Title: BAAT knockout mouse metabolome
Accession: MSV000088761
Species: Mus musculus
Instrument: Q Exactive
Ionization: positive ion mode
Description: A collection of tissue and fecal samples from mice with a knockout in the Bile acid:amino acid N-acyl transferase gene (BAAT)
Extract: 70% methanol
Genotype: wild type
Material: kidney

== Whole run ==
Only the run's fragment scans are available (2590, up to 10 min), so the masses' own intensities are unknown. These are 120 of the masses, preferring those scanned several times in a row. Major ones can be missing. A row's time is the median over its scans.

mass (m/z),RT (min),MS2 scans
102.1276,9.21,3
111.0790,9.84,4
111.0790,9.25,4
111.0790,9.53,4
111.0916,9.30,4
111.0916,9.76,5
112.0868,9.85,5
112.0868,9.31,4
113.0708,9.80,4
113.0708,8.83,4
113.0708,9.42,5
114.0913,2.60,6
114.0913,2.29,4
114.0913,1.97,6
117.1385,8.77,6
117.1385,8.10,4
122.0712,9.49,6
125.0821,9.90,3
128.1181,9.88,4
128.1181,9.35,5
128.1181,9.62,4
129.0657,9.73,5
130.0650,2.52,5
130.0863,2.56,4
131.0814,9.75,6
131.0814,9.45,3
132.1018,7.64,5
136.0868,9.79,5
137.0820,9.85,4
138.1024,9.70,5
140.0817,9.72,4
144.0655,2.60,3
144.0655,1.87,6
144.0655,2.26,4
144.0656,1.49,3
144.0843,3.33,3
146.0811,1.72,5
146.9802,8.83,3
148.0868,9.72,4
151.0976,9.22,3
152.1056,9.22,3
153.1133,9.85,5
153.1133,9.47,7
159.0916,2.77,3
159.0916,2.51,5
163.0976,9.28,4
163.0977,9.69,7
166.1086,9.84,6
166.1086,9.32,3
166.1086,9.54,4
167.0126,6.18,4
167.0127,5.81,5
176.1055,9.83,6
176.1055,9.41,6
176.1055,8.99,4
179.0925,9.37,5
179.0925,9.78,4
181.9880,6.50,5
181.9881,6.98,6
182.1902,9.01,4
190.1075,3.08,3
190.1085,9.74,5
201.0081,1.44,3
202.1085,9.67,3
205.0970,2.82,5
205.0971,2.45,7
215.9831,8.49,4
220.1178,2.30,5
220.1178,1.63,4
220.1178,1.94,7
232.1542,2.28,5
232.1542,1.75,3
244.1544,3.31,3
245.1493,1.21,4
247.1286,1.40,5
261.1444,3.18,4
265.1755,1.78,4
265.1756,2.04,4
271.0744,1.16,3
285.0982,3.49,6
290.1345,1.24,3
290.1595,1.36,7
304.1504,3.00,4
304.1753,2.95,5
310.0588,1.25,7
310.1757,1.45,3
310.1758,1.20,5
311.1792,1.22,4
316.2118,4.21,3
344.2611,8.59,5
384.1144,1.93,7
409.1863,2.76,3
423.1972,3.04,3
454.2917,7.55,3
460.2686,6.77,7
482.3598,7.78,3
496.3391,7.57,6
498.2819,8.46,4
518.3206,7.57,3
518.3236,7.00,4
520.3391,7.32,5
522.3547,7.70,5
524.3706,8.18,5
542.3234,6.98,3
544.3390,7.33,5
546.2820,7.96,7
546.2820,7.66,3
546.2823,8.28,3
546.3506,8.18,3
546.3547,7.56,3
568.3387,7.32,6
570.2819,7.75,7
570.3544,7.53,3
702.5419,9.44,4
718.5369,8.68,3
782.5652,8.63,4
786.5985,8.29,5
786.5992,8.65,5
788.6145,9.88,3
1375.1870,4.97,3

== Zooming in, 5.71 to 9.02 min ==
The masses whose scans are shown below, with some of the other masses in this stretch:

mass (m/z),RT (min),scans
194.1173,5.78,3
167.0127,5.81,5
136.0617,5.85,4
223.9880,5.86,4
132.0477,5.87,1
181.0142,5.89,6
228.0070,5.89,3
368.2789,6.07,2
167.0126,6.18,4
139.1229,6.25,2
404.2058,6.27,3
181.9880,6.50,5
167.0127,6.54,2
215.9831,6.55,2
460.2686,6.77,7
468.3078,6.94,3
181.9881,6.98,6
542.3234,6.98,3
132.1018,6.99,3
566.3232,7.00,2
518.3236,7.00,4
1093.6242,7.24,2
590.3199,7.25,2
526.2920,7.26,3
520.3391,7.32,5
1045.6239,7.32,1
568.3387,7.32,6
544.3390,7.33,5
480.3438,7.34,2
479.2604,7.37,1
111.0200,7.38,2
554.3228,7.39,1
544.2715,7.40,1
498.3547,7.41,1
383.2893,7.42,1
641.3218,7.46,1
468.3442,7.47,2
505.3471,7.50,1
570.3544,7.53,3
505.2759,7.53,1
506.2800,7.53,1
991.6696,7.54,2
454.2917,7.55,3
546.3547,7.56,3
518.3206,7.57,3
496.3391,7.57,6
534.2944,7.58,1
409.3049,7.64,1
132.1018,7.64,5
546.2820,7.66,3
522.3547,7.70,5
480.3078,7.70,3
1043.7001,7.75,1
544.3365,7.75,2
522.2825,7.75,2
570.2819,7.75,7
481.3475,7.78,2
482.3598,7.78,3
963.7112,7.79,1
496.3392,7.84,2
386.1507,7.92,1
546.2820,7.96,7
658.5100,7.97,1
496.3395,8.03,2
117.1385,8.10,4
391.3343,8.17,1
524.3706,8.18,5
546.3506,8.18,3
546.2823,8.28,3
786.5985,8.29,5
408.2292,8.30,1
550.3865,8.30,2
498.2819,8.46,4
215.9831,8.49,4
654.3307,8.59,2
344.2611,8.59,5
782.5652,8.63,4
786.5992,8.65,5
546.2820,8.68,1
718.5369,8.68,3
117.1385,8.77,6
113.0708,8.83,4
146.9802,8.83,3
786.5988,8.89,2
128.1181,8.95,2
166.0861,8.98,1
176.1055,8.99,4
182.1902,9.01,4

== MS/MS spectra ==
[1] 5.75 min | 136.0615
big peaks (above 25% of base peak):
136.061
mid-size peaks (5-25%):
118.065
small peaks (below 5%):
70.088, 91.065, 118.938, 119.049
Ion formula probably C5H6N5+.

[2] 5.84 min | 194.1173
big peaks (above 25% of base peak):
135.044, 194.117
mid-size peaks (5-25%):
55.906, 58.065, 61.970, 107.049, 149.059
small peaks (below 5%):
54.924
Tentatively (4-carboxyphenyl)methyl-trimethylazanium, C[N+](C)(C)Cc1ccc(C(=O)O)cc1 (C11H16NO2, [M]+).
Peaks: m/z 194.117 precursor; m/z 149.059 C9H9O2+ loss of C2H7N; m/z 135.044 C8H7O2+ loss of C3H9N; m/z 107.049 C7H7O+ loss of C4H9NO; m/z 58.065 C3H8N+
Candidates for C11H16NO2 [M]+, with the chance of each: (4-carboxyphenyl)methyl-trimethylazanium, C[N+](C)(C)Cc1ccc(C(=O)O)cc1 0.56; (3-carboxyphenyl)methyl-trimethylazanium, C[N+](C)(C)Cc1cccc(C(=O)O)c1 0.06; none of these 0.38

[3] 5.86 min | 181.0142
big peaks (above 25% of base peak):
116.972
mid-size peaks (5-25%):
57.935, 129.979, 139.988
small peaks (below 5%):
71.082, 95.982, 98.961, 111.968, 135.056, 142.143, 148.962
Reads as inorganic or metal-containing ion.

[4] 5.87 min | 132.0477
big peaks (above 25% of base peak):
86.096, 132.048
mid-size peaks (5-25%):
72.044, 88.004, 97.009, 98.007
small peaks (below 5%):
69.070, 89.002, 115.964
By mass alone: 72.044 C3H6NO+. No confident formula. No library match.

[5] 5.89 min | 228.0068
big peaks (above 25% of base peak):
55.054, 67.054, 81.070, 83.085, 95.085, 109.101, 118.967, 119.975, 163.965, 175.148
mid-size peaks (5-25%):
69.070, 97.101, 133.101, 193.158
Reads as inorganic or metal-containing ion. A better scan would help confirm this.

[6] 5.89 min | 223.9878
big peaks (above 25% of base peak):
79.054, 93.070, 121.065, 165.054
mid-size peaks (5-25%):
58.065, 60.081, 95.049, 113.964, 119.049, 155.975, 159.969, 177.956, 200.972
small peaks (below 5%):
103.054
Reads as inorganic or metal-containing ion. A better scan would help confirm this.

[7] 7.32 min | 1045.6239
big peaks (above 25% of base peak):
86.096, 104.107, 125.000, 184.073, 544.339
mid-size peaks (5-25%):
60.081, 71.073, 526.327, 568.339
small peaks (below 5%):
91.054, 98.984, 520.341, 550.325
By mass alone: 104.107 C5H14NO+, 86.096 C5H12N+, 60.081 C3H10N+. Often a marker: 104.107 (choline); isomers are possible. No confident formula. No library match.

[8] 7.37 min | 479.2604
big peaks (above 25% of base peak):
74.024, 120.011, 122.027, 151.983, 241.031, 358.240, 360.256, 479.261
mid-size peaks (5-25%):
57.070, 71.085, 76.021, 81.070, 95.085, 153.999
[M+H]+ of C22H42N2O5S2; probably CCCCCCCCCCCCCCCC(=O)NC(CSSCC(N)C(=O)O)C(=O)O or a near isomer. Likely class: Carboxylic acids and derivatives.
Peaks: m/z 479.261 precursor; m/z 360.256 C19H38NO3S+; m/z 358.240 C19H36NO3S+; m/z 153.999 C3H8NO2S2+; m/z 151.983 C3H6NO2S2+; m/z 122.027 C3H8NO2S+; m/z 120.011 C3H6NO2S+; m/z 95.085 C7H11+; m/z 81.070 C6H9+; m/z 76.021 C2H6NS+; m/z 74.024 C2H4NO2+; m/z 71.085 C5H11+; m/z 57.070 C4H9+

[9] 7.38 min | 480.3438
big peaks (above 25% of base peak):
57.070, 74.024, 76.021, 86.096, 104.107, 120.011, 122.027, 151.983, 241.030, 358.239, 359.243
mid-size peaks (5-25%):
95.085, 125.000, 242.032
Ion formula probably C24H51NO6P+. Likely class: Glycerophospholipids.
Peaks: m/z 125.000 C2H6O4P+; m/z 104.107 C5H14NO+; m/z 95.085 C7H11+; m/z 86.096 C5H12N+; m/z 74.024 C2H4NO2+; m/z 57.070 C4H9+

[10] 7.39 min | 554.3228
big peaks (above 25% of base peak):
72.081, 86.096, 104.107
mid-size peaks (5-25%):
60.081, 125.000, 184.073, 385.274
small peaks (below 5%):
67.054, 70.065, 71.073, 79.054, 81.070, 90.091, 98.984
Ion formula probably C29H49NO7P+. A better scan would help confirm this.
Peaks: m/z 385.274 C25H37O3+; m/z 184.073 C5H15NO4P+; m/z 125.000 C2H6O4P+; m/z 104.107 C5H14NO+; m/z 90.091 C4H12NO+; m/z 86.096 C5H12N+; m/z 79.054 C6H7+; m/z 72.081 C4H10N+; m/z 67.054 C5H7+; m/z 60.081 C3H10N+
Candidates for C29H48NO7P [M+H]+, with the chance of each: CCC=CCC=CCC=CCC=CCC=CCC=CCCC(=O)OCC(O)COP(=O)(O)OCCN(C)C (in silico) 0.08; CCC=CCC=CCC=CCC=CCC=CCC=CCCC(=O)OC(CO)COP(=O)(O)OCCN(C)C (in silico) 0.05; none of these 0.87

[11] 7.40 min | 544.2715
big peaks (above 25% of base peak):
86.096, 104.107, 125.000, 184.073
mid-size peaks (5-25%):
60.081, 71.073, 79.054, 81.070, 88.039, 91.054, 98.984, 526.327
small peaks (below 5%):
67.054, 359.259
By mass alone: 104.107 C5H14NO+, 91.054 C7H7+, 88.039 C3H6NO2+, 86.096 C5H12N+, 81.070 C6H9+, 79.054 C6H7+, 60.081 C3H10N+. Often a marker: 104.107 (choline); isomers are possible. No confident formula. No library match.

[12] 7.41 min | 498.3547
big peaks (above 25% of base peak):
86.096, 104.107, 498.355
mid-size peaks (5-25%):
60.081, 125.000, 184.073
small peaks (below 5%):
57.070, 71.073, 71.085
C24H53NO7P+; most likely C24H52NO7P as [M+H]+. No structure assigned. Likely class: Glycerophospholipids.
Peaks: m/z 498.355 precursor; m/z 184.073 C5H15NO4P+; m/z 125.000 C2H6O4P+; m/z 104.107 C5H14NO+; m/z 86.096 C5H12N+; m/z 60.081 C3H10N+

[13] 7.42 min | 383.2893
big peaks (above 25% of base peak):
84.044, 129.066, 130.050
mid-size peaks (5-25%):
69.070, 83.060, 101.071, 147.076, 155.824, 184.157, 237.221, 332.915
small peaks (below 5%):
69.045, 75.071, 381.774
A weak lead: FA 16:1 amide of glutamine, C21H38N2O4, [M+H]+.
Peaks: m/z 237.221 C16H29O+; m/z 147.076 C5H11N2O3+; m/z 130.050 C5H8NO3+; m/z 129.066 C5H9N2O2+; m/z 101.071 C4H9N2O+; m/z 84.044 C4H6NO+; m/z 83.060 C4H7N2+; m/z 69.070 C5H9+; m/z 69.045 C3H5N2+

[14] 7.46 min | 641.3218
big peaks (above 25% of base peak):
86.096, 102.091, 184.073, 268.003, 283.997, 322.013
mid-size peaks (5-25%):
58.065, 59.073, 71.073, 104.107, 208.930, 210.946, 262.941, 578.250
By mass alone: 104.107 C5H14NO+, 102.091 C5H12NO+, 86.096 C5H12N+, 58.065 C3H8N+. Often a marker: 104.107 (choline); isomers are possible. Formula candidates: C28H54N2O10PS+, score 0.24. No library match.

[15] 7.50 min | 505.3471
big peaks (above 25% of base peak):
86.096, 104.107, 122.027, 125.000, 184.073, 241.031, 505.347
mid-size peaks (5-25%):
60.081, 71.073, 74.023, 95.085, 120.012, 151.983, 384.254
By mass alone: 104.107 C5H14NO+, 95.085 C7H11+, 86.096 C5H12N+, 74.023 C2H4NO2+, 60.081 C3H10N+. Often a marker: 104.107 (choline); isomers are possible. No confident formula. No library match.

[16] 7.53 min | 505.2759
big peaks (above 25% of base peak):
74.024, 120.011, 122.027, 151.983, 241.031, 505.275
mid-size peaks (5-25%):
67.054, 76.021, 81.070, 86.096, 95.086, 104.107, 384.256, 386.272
A weak lead: FA 18:1 amide of cystine, C24H44N2O5S2, [M+H]+.
Peaks: m/z 505.275 precursor; m/z 386.272 C21H40NO3S+; m/z 384.256 C21H38NO3S+; m/z 151.983 C3H6NO2S2+; m/z 122.027 C3H8NO2S+; m/z 120.011 C3H6NO2S+; m/z 104.107 C5H14NO+; m/z 95.086 C7H11+; m/z 86.096 C5H12N+; m/z 81.070 C6H9+; m/z 76.021 C2H6NS+; m/z 74.024 C2H4NO2+; m/z 67.054 C5H7+

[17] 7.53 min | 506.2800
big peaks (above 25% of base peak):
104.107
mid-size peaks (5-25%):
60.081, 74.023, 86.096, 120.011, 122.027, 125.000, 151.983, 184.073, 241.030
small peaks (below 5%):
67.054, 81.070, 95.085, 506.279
Ion formula probably C24H45N2O5S2+. What was isolated is the M+1 isotope of that ion.

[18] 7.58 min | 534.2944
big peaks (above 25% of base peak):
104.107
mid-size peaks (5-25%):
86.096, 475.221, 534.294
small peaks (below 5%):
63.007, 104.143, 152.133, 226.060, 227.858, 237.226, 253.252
Probably LPC 16:0, C24H50NO7P, as [M+K]+.
Peaks: m/z 534.294 precursor; m/z 475.221 C21H41KO7P+ loss of C3H9N; m/z 104.107 C5H14NO+; m/z 86.096 C5H12N+

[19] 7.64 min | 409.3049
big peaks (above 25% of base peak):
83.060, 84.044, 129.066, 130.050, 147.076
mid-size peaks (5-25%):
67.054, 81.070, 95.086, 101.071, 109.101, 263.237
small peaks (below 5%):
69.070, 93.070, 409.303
A weak lead: FA 18:2 amide of glutamine, C23H40N2O4, [M+H]+.
Peaks: m/z 409.303 precursor; m/z 263.237 C18H31O+; m/z 147.076 C5H11N2O3+; m/z 130.050 C5H8NO3+; m/z 129.066 C5H9N2O2+; m/z 109.101 C8H13+; m/z 101.071 C4H9N2O+; m/z 95.086 C7H11+; m/z 93.070 C7H9+; m/z 84.044 C4H6NO+; m/z 83.060 C4H7N2+; m/z 81.070 C6H9+; m/z 69.070 C5H9+; m/z 67.054 C5H7+

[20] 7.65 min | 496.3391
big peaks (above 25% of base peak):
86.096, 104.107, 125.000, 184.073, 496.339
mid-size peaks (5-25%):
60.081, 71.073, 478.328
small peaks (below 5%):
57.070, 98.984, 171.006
Appears at about the same time as scan 18, and together they fit one molecule, C24H50NO7P, as [M+K]+ there and [M+H]+ here. lysophosphatidylcholine; LPC 16:0; C24H50NO7P; [M+H]+. The spectrum gives chain length, not branching or attachment site.
Peaks: m/z 496.339 precursor; m/z 478.328 C24H49NO6P+ loss of H2O; m/z 184.073 C5H15NO4P+; m/z 125.000 C2H6O4P+; m/z 104.107 C5H14NO+; m/z 86.096 C5H12N+; m/z 60.081 C3H10N+; m/z 57.070 C4H9+

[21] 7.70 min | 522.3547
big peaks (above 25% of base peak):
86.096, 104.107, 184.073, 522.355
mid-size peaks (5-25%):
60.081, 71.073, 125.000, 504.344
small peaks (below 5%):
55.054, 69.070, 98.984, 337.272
lysophosphatidylcholine; LPC 18:1; C26H52NO7P; [M+H]+.
Peaks: m/z 522.355 precursor; m/z 504.344 C26H51NO6P+ loss of H2O; m/z 184.073 C5H15NO4P+; m/z 125.000 C2H6O4P+; m/z 104.107 C5H14NO+; m/z 86.096 C5H12N+; m/z 60.081 C3H10N+

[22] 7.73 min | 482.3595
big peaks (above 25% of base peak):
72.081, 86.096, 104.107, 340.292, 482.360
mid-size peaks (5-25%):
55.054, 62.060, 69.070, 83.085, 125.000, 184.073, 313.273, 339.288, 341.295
A weak lead: LPC O-16:0, C24H52NO6P, [M+H]+.
Peaks: m/z 482.360 precursor; m/z 339.288 C21H39O3+; m/z 313.273 C19H37O3+; m/z 184.073 C5H15NO4P+; m/z 125.000 C2H6O4P+; m/z 104.107 C5H14NO+; m/z 86.096 C5H12N+; m/z 83.085 C6H11+; m/z 72.081 C4H10N+; m/z 69.070 C5H9+; m/z 62.060 C2H8NO+; m/z 55.054 C4H7+

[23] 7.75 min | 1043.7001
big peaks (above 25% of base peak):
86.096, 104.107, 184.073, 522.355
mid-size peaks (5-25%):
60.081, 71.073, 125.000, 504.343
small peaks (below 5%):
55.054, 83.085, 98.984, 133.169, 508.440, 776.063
Comes out with scan 21, and together they fit one molecule, C26H52NO7P, as [M+H]+ there and [2M+H]+ here. The ion is then C52H105N2O14P2+.
Peaks: m/z 504.343 C26H51NO6P+; m/z 184.073 C5H15NO4P+; m/z 125.000 C2H6O4P+; m/z 104.107 C5H14NO+; m/z 86.096 C5H12N+; m/z 60.081 C3H10N+

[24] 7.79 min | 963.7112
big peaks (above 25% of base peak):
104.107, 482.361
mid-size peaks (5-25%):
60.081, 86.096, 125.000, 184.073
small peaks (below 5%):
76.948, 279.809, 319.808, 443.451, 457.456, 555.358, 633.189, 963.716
Comes out with scan 22, and together they fit one molecule, C24H52NO6P, as [M+H]+ there and [2M+H]+ here. The ion is then C48H105N2O12P2+.
Peaks: m/z 963.716 precursor; m/z 482.361 C24H53NO6P+; m/z 184.073 C5H15NO4P+; m/z 125.000 C2H6O4P+; m/z 104.107 C5H14NO+; m/z 86.096 C5H12N+; m/z 60.081 C3H10N+

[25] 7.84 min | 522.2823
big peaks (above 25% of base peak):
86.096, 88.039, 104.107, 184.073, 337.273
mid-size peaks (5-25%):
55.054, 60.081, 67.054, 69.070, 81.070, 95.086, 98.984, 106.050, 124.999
Probably LPS 18:2, C24H44NO9P, as [M+H]+. A better scan would help confirm this.
Peaks: m/z 337.273 C21H37O3+; m/z 184.073 C5H15NO4P+; m/z 124.999 C2H6O4P+; m/z 106.050 C3H8NO3+; m/z 104.107 C5H14NO+; m/z 98.984 H4O4P+; m/z 95.086 C7H11+; m/z 88.039 C3H6NO2+; m/z 86.096 C5H12N+; m/z 81.070 C6H9+; m/z 69.070 C5H9+; m/z 67.054 C5H7+; m/z 60.081 C3H10N+; m/z 55.054 C4H7+

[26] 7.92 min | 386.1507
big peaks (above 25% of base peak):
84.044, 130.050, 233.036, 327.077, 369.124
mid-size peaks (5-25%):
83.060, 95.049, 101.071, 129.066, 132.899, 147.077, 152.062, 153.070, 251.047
Ion formula C21H25NO4P+; adduct and structure open. Likely class: Organic phosphoric acids and derivatives. A better scan would help confirm this.
Peaks: m/z 369.124 C21H22O4P+ loss of NH3; m/z 327.077 C18H16O4P+ loss of C3H9N; m/z 251.047 C12H12O4P+; m/z 233.036 C12H10O3P+; m/z 153.070 C12H9+; m/z 95.049 C6H7O+

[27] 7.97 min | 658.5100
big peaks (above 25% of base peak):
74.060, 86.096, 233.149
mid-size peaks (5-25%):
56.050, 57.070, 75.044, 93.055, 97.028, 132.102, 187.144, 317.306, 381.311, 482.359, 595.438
Ion formula probably C33H72NO11+. A better scan would help confirm this.
Peaks: m/z 317.306 C19H41O3+; m/z 97.028 C5H5O2+; m/z 93.055 C3H9O3+; m/z 75.044 C3H7O2+; m/z 57.070 C4H9+

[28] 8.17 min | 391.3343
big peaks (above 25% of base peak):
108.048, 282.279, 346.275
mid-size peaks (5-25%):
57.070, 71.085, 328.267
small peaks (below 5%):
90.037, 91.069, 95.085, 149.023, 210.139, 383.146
By mass alone: 71.085 C5H11+, 57.070 C4H9+. No confident formula. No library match.

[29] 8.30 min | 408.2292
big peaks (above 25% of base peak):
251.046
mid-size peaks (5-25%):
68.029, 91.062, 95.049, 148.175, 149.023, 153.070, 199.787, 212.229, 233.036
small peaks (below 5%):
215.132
[M+NH4]+ of C22H31O4P; probably Isodecyl diphenyl phosphate, CC(C)CCCCCCCOP(=O)(Oc1ccccc1)Oc1ccccc1 or a near isomer. Likely class: Organic phosphoric acids and derivatives.
Peaks: m/z 251.046 C12H12O4P+; m/z 153.070 C12H9+; m/z 95.049 C6H7O+
Candidates for C22H31O4P [M+NH4]+, with the chance of each: Isodecyl diphenyl phosphate, CC(C)CCCCCCCOP(=O)(Oc1ccccc1)Oc1ccccc1 0.49; decyl diphenyl phosphate, CCCCCCCCCCOP(=O)(Oc1ccccc1)Oc1ccccc1 0.08; 3,7-dimethyloctyl diphenyl phosphate, CC(C)CCCC(C)CCOP(=O)(Oc1ccccc1)Oc1ccccc1 0.05; none of these 0.38

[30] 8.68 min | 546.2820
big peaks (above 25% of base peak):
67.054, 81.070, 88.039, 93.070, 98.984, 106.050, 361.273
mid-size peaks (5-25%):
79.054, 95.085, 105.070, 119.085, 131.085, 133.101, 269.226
A weak lead: LPS 20:4, C26H44NO9P, [M+H]+.
Peaks: m/z 361.273 C23H37O3+; m/z 269.226 C20H29+; m/z 133.101 C10H13+; m/z 131.085 C10H11+; m/z 119.085 C9H11+; m/z 106.050 C3H8NO3+; m/z 105.070 C8H9+; m/z 98.984 H4O4P+; m/z 95.085 C7H11+; m/z 93.070 C7H9+; m/z 88.039 C3H6NO2+; m/z 81.070 C6H9+; m/z 79.054 C6H7+; m/z 67.054 C5H7+

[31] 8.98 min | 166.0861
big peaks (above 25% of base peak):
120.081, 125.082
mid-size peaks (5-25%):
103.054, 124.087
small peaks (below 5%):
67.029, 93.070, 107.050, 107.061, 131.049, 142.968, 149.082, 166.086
[M+H]+ of C9H11NO2, probably Phenylalanine, NC(Cc1ccccc1)C(=O)O. Likely class: Carboxylic acids and derivatives.
Peaks: m/z 166.086 precursor; m/z 120.081 C8H10N+ phenylalanine immonium; m/z 103.054 C8H7+ loss of CH5NO2
Candidates for C9H11NO2 [M+H]+, with the chance of each: Phenylalanine, NC(Cc1ccccc1)C(=O)O 0.89; none of these 0.11

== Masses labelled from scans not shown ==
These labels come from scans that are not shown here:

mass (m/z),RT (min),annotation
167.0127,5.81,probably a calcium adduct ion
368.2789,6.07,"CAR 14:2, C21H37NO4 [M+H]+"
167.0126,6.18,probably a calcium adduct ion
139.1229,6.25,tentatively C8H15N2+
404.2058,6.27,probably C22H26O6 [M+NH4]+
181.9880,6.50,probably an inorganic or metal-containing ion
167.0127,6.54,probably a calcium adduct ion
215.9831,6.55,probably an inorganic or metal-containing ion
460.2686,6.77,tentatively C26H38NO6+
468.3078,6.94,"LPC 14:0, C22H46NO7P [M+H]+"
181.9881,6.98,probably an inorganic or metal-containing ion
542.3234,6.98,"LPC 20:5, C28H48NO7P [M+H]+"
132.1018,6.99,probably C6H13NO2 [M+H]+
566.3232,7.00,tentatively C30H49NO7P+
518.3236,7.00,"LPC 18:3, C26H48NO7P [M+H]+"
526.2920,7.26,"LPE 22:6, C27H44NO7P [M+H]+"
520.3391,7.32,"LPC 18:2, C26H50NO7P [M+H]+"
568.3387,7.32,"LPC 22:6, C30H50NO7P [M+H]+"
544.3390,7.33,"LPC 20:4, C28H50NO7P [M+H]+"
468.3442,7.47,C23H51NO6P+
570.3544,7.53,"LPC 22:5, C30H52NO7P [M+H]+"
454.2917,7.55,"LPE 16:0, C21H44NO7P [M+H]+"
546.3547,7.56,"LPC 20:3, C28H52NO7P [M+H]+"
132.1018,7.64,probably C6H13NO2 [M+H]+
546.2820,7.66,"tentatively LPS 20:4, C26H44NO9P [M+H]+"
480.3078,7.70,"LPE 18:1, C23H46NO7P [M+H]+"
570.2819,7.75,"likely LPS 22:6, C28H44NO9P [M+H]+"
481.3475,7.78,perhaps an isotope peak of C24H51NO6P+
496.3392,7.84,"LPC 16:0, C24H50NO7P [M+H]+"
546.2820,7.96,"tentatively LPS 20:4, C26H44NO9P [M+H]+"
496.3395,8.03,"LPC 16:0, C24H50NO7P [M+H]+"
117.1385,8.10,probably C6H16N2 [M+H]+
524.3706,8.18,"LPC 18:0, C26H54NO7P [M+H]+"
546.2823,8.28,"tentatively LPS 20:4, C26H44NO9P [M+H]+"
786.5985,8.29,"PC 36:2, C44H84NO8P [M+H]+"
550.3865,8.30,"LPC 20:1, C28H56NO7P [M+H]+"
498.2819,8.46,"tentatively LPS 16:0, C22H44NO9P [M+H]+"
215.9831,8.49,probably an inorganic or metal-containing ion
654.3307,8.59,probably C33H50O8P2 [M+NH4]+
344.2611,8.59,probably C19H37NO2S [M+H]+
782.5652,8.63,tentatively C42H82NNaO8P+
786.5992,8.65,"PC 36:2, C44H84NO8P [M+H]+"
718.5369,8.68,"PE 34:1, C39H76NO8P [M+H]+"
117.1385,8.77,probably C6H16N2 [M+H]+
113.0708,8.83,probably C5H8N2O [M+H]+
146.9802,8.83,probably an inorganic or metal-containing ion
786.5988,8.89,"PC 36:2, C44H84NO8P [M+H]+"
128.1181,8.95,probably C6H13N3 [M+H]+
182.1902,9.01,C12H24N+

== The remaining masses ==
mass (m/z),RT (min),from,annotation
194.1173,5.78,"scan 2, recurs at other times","tentatively (4-carboxyphenyl)methyl-trimethylazanium, C11H16NO2 [M]+, usually a lab contaminant (perhaps background, or a peak's tail)"
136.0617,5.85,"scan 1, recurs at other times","tentatively C5H6N5+ (perhaps background, or a peak's tail)"
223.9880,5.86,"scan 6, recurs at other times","probably an inorganic or metal-containing ion (perhaps background, or a peak's tail)"
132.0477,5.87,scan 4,unlabelled
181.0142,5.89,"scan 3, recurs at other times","probably an inorganic or metal-containing ion (perhaps background, or a peak's tail)"
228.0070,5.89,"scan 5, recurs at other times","probably an inorganic or metal-containing ion (perhaps background, or a peak's tail)"
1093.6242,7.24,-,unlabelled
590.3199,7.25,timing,probably [M+Na]+ of the molecule that gives 568.3387 (LPC 22:6)
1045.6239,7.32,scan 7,unlabelled
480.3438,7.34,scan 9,tentatively C24H51NO6P+
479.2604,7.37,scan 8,"likely CCCCCCCCCCCCCCCC(=O)NC(CSSCC(N)C(=O)O)C(=O)O or an isomer, C22H42N2O5S2 [M+H]+"
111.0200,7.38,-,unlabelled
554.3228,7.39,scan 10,tentatively C29H49NO7P+
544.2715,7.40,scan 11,unlabelled
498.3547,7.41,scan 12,probably C24H52NO7P [M+H]+
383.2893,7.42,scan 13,"tentatively FA 16:1 amide of glutamine, C21H38N2O4 [M+H]+"
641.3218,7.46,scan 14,unlabelled
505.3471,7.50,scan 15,unlabelled
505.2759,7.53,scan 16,"tentatively FA 18:1 amide of cystine, C24H44N2O5S2 [M+H]+"
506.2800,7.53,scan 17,perhaps an isotope peak of C24H45N2O5S2+
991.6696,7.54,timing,probably [2M+H]+ of the molecule that gives 496.3391 (LPC 16:0)
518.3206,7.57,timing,probably [M+Na]+ of the molecule that gives 496.3391 (LPC 16:0)
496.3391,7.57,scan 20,"LPC 16:0, C24H50NO7P [M+H]+"
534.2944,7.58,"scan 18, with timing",probably [M+K]+ of the molecule that gives 496.3391 (LPC 16:0)
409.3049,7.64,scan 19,"tentatively FA 18:2 amide of glutamine, C23H40N2O4 [M+H]+"
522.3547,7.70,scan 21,"LPC 18:1, C26H52NO7P [M+H]+"
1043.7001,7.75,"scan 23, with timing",probably [2M+H]+ of the molecule that gives 522.3547 (LPC 18:1)
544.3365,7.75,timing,probably [M+Na]+ of the molecule that gives 522.3547 (LPC 18:1)
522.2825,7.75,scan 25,"likely LPS 18:2, C24H44NO9P [M+H]+"
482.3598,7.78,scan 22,"tentatively LPC O-16:0, C24H52NO6P [M+H]+"
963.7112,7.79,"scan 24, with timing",probably [2M+H]+ of the molecule that gives 482.3598 (tentatively LPC O-16:0)
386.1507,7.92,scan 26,probably C21H25NO4P+
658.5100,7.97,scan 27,tentatively C33H72NO11+
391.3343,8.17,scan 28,unlabelled
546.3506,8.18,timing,probably [M+Na]+ of the molecule that gives 524.3706 (LPC 18:0)
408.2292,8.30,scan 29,"likely Isodecyl diphenyl phosphate or an isomer, C22H31O4P [M+NH4]+, usually a lab contaminant"
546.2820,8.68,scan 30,"tentatively LPS 20:4, C26H44NO9P [M+H]+"
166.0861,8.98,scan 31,"likely Phenylalanine, C9H11NO2 [M+H]+"
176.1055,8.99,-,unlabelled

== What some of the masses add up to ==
- At 7.32 min, 2 masses probably come from one molecule, LPC 22:6 (C30H50NO7P): 568.3387 [M+H]+ and 590.3199 [M+Na]+.
- At 7.57 min, 4 masses probably come from one molecule, LPC 16:0 (C24H50NO7P): 496.3391 [M+H]+, 518.3206 [M+Na]+, 534.2944 [M+K]+ and 991.6696 [2M+H]+.
- At 7.70 min, 3 masses probably come from one molecule, LPC 18:1 (C26H52NO7P): 522.3547 [M+H]+, 544.3365 [M+Na]+ and 1043.7001 [2M+H]+.
- At 7.78 min, 2 masses probably come from one molecule, tentatively LPC O-16:0 (C24H52NO6P): 482.3598 [M+H]+ and 963.7112 [2M+H]+.
- At 8.18 min, 2 masses probably come from one molecule, LPC 18:0 (C26H54NO7P): 524.3706 [M+H]+ and 546.3506 [M+Na]+.